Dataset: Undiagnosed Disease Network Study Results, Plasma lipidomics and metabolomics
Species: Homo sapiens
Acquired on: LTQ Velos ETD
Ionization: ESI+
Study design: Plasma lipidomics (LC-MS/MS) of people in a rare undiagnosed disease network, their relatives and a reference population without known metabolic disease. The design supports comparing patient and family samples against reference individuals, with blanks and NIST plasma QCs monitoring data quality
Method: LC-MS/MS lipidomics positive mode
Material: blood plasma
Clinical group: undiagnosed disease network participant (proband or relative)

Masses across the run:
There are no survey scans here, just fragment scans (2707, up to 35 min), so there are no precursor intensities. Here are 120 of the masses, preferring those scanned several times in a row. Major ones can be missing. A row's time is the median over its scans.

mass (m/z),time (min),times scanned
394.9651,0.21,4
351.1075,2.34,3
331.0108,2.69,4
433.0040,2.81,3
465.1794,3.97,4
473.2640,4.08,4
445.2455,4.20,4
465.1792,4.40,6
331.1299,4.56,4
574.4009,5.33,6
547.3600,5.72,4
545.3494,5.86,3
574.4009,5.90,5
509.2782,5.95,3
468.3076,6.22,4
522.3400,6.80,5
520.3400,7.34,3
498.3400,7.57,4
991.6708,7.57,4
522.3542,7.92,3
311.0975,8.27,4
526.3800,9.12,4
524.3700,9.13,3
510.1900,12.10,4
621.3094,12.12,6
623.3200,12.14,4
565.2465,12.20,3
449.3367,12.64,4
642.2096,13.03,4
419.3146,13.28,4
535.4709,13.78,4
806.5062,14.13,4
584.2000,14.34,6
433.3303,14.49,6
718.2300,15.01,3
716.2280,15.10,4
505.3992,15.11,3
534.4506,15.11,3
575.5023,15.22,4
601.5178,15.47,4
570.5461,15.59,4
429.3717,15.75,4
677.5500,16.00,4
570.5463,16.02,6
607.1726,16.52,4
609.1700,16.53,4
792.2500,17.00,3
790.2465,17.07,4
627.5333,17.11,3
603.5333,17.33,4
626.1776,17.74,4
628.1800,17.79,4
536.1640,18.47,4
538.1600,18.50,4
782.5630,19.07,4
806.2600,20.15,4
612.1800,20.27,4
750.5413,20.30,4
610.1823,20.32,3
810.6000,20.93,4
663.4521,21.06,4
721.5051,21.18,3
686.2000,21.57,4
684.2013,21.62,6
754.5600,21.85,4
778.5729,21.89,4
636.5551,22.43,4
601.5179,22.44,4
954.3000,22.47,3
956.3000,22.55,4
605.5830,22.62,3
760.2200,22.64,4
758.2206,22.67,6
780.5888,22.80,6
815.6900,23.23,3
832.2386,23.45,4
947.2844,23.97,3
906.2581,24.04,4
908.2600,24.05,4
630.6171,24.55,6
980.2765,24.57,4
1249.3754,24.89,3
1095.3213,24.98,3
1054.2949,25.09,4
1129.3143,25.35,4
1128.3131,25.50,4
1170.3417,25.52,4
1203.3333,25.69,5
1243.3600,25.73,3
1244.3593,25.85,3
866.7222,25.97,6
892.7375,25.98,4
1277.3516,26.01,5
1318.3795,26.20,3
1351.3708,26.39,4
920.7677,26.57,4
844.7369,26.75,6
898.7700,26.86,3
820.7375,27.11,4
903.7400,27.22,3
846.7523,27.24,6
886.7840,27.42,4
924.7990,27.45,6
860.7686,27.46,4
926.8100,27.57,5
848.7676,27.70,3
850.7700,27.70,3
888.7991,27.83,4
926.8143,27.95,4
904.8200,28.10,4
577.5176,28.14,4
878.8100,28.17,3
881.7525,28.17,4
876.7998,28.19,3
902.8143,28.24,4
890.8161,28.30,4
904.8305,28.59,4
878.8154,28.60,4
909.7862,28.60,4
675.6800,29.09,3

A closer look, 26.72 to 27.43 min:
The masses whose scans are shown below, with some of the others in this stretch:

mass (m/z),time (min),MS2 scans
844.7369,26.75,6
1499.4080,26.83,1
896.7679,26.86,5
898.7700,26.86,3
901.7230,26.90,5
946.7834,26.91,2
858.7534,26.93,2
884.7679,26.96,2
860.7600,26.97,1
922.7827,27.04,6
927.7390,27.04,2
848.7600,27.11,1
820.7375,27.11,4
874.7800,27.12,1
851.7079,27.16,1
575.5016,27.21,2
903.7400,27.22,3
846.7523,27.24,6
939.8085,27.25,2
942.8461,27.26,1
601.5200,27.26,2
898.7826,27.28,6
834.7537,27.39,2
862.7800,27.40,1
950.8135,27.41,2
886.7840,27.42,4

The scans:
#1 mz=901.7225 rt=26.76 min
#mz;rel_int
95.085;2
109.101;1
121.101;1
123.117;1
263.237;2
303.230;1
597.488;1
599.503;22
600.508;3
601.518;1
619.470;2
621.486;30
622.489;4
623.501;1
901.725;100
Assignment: Tentative composition C57H98NaO6+.
Fragment ions:
  95.085 C7H11+
  263.237 C18H31O+
  303.230 C18H32NaO2+
  599.503 C39H67O4+
  901.725 precursor

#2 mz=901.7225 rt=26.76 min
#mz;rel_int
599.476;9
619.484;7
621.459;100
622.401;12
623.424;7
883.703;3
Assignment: The ion is C57H98NaO6+. A better scan would help confirm this. Much of the strong signal is not assigned to this ion.

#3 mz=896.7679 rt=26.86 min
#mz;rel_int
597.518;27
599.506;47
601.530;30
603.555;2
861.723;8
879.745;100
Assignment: triacylglycerol; TG 54:6; C57H98O6; [M+NH4]+.
Fragment ions:
  879.745 C57H99O6+ (loss of NH3)

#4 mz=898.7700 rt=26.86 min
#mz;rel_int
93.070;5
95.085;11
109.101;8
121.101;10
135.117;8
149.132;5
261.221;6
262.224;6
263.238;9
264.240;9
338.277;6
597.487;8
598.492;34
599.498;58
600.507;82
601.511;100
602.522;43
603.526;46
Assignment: Small ions: 149.132 C11H17+, 135.117 C10H15+, 121.101 C9H13+, 109.101 C8H13+, 95.085 C7H11+, 93.070 C7H9+. No confident formula. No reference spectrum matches.

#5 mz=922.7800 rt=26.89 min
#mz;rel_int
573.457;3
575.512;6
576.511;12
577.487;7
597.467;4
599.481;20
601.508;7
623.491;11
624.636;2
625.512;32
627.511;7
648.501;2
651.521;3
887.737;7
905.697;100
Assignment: Tentative composition C59H104NO6+. A better scan would help confirm this. Much of the strong signal is not assigned to this ion.

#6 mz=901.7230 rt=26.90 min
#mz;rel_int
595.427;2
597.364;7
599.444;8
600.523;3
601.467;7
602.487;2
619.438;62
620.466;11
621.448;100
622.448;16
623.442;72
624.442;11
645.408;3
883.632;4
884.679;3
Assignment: Appears at about the same time as scan 3, and the two masses fit one molecule, C57H98O6, as [M+NH4]+ there and [M+Na]+ here. That would make the ion C57H98NaO6+.

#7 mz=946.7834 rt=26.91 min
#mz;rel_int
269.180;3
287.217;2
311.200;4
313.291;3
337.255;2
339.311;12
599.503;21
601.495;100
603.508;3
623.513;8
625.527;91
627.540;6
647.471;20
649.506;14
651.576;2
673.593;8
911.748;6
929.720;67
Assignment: The ion is C61H104NO6+.

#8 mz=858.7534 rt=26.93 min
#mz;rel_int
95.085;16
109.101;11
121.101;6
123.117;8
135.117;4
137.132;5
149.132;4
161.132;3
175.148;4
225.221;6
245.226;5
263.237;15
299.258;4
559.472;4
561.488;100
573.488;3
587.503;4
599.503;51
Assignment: triacylglycerol; TG 51:4; C54H96O6; [M+NH4]+.
Fragment ions:
  95.085 C7H11+
  109.101 C8H13+
  121.101 C9H13+
  123.117 C9H15+
  135.117 C10H15+
  137.132 C10H17+
  225.221 C15H29O+
  245.226 C18H29+
  263.237 C18H31O+
  561.488 C36H65O4+
  587.503 C38H67O4+
  599.503 C39H67O4+

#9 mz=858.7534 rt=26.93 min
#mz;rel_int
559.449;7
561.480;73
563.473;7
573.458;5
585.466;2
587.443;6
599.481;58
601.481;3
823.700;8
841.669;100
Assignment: Tentative composition C54H100NO6+. Much of the strong signal is not assigned to this ion.

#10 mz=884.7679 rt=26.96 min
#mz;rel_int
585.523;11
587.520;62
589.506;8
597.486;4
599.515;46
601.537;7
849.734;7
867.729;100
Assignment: The ion is C56H102NO6+.

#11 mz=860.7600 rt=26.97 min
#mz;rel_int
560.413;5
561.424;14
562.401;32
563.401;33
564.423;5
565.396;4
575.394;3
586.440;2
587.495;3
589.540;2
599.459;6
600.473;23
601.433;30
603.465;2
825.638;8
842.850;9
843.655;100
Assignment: Tentative composition C54H100NO6+. The selected precursor is its M+2 isotope peak.

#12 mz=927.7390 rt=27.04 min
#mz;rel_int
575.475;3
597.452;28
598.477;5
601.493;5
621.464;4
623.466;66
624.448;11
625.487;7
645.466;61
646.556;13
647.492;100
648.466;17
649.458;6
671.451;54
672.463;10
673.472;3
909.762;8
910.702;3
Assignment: The ion is C59H100NaO6+. A better scan would help confirm this.

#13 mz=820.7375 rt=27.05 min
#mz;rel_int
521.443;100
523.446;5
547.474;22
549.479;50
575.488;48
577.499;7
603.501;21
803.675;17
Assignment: The ion is C51H98NO6+.

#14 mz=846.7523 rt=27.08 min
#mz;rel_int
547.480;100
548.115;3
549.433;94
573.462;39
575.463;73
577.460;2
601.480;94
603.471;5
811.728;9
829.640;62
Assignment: Tentative composition C53H100NO6+. Much of the strong signal is not assigned to this ion.

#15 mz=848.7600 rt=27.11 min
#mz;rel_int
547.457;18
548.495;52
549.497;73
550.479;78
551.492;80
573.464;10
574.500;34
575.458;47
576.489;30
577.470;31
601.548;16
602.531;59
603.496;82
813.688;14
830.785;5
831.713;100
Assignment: The ion is C53H100NO6+. The selected precursor is its M+2 isotope peak.

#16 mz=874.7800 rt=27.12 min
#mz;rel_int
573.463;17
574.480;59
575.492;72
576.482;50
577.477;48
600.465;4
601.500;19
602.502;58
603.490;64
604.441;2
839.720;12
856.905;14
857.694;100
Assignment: Tentative composition C55H104NO6+. A better scan would help confirm this. Much of the strong signal is not assigned to this ion.

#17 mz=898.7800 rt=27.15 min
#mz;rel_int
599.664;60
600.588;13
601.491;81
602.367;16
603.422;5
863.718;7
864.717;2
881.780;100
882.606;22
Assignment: Tentative composition C57H104NO6+. A better scan would help confirm this. Much of the strong signal is not assigned to this ion.

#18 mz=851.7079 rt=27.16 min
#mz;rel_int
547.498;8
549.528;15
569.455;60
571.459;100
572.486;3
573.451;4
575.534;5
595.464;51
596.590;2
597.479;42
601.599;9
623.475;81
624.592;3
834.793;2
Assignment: The ion is C53H96NaO6+. A better scan would help confirm this. Much of the strong signal is not assigned to this ion.

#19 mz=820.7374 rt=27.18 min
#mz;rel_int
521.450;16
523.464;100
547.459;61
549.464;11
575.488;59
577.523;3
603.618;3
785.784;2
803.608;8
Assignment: The ion is C51H98NO6+.

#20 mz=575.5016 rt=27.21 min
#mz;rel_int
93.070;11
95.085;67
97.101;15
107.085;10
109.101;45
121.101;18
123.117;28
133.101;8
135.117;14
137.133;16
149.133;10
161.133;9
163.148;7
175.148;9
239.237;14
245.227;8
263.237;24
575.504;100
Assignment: The ion is C37H67O4+. Estimated probability 0.99. Class: Glycerolipids.
Fragment ions:
  93.070 C7H9+
  95.085 C7H11+
  97.101 C7H13+
  107.085 C8H11+
  109.101 C8H13+
  121.101 C9H13+
  123.117 C9H15+
  133.101 C10H13+
  135.117 C10H15+
  137.133 C10H17+
  149.133 C11H17+
  161.133 C12H17+
  163.148 C12H19+
  175.148 C13H19+
  239.237 C16H31O+
  245.227 C18H29+
  263.237 C18H31O+
  575.504 precursor

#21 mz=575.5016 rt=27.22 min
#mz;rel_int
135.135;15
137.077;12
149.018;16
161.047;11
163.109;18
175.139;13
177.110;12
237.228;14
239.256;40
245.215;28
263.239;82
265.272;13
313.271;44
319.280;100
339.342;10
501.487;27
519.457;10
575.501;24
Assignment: The ion is C37H67O4+. A better scan would help confirm this. Much of the strong signal is not assigned to this ion.

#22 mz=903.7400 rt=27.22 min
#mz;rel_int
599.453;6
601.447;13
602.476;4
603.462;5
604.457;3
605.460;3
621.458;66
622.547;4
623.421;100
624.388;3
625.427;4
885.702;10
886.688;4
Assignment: The ion is C57H100NaO6+. A better scan would help confirm this. Much of the strong signal is not assigned to this ion.

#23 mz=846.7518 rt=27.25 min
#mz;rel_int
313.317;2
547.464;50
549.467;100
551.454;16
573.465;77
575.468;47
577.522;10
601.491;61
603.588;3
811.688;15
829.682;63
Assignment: Tentative composition C53H100NO6+. Much of the strong signal is not assigned to this ion.

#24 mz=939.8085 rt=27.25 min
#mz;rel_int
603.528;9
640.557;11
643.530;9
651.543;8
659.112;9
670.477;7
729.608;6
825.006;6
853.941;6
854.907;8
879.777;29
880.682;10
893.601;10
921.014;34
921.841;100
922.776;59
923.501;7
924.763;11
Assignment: Tentative composition C59H107N2O6+. Another ion of the same compound would help confirm this.

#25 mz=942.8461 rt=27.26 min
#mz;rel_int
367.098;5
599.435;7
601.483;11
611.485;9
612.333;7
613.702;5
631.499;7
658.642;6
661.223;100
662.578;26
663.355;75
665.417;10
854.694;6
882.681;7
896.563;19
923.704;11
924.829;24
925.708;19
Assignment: Tentative composition C60H112NO6+.

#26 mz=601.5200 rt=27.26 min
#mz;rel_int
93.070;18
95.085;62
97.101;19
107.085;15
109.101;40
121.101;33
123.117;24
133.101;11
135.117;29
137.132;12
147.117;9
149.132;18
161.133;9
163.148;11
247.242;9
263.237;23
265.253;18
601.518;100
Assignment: Ion C39H69O4+, likely [M+H-H2O]+ of C39H70O5; structure open. Estimated probability 0.85.
Fragment ions:
  93.070 C7H9+
  95.085 C7H11+
  97.101 C7H13+
  107.085 C8H11+
  109.101 C8H13+
  121.101 C9H13+
  123.117 C9H15+
  133.101 C10H13+
  135.117 C10H15+
  137.132 C10H17+
  147.117 C11H15+
  149.132 C11H17+
  161.133 C12H17+
  163.148 C12H19+
  247.242 C18H31+
  263.237 C18H31O+
  265.253 C18H33O+
  601.518 precursor

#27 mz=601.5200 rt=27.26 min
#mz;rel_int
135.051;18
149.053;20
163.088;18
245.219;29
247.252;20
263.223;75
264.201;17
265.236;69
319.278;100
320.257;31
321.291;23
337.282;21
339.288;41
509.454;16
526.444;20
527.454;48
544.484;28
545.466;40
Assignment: Tentative composition C39H69O4+. A better scan would help confirm this. Much of the strong signal is not assigned to this ion.

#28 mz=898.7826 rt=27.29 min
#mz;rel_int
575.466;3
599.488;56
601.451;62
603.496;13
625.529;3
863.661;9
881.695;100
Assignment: Tentative composition C57H104NO6+. A better scan would help confirm this.

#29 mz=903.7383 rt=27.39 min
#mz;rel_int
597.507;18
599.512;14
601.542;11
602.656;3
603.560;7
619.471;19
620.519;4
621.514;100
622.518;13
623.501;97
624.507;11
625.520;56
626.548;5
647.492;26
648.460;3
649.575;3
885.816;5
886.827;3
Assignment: The ion is C57H100NaO6+. Estimated probability 0.93. Class: Glycerolipids. A better scan would help confirm this.
Fragment ions:
  601.542 C36H73O6+
  619.471 C39H64NaO4+
  623.501 C39H68NaO4+
  625.520 C41H69O4+

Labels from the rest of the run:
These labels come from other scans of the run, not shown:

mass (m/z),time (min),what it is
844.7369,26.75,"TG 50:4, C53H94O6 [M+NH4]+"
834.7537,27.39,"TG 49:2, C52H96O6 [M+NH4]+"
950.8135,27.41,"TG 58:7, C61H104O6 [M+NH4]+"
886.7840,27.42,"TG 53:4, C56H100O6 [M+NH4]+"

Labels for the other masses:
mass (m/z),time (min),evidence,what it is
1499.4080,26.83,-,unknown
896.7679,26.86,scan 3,"TG 54:6, C57H98O6 [M+NH4]+"
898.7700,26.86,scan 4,unknown
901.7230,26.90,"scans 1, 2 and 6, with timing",probably [M+Na]+ of the molecule that gives 896.7679 (TG 54:6)
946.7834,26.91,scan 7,probably C61H104NO6+
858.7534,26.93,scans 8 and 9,"TG 51:4, C54H96O6 [M+NH4]+"
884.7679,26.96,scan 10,probably C56H102NO6+
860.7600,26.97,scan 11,perhaps an isotope peak of C54H100NO6+
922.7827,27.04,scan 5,tentatively C59H104NO6+ (the spectrum may be mixed)
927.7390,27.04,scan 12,probably C59H100NaO6+
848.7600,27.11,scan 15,perhaps an isotope peak of C53H100NO6+
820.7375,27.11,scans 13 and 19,probably C51H98NO6+
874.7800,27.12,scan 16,tentatively C55H104NO6+ (the spectrum may be mixed)
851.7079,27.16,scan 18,probably C53H96NaO6+ (the spectrum may be mixed)
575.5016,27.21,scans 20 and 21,C37H67O4+
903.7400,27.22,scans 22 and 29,probably C57H100NaO6+ (the spectrum may be mixed)
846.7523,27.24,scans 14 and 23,tentatively C53H100NO6+ (the spectrum may be mixed)
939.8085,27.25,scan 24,tentatively C59H107N2O6+
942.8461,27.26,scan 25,tentatively C60H112NO6+
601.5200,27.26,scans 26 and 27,probably C39H70O5 [M+H-H2O]+
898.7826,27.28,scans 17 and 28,tentatively C57H104NO6+ (the spectrum may be mixed)
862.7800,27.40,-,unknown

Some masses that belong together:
- At 26.86 min, 2 masses probably come from one molecule, TG 54:6 (C57H98O6): 896.7679 [M+NH4]+ and 901.7230 [M+Na]+.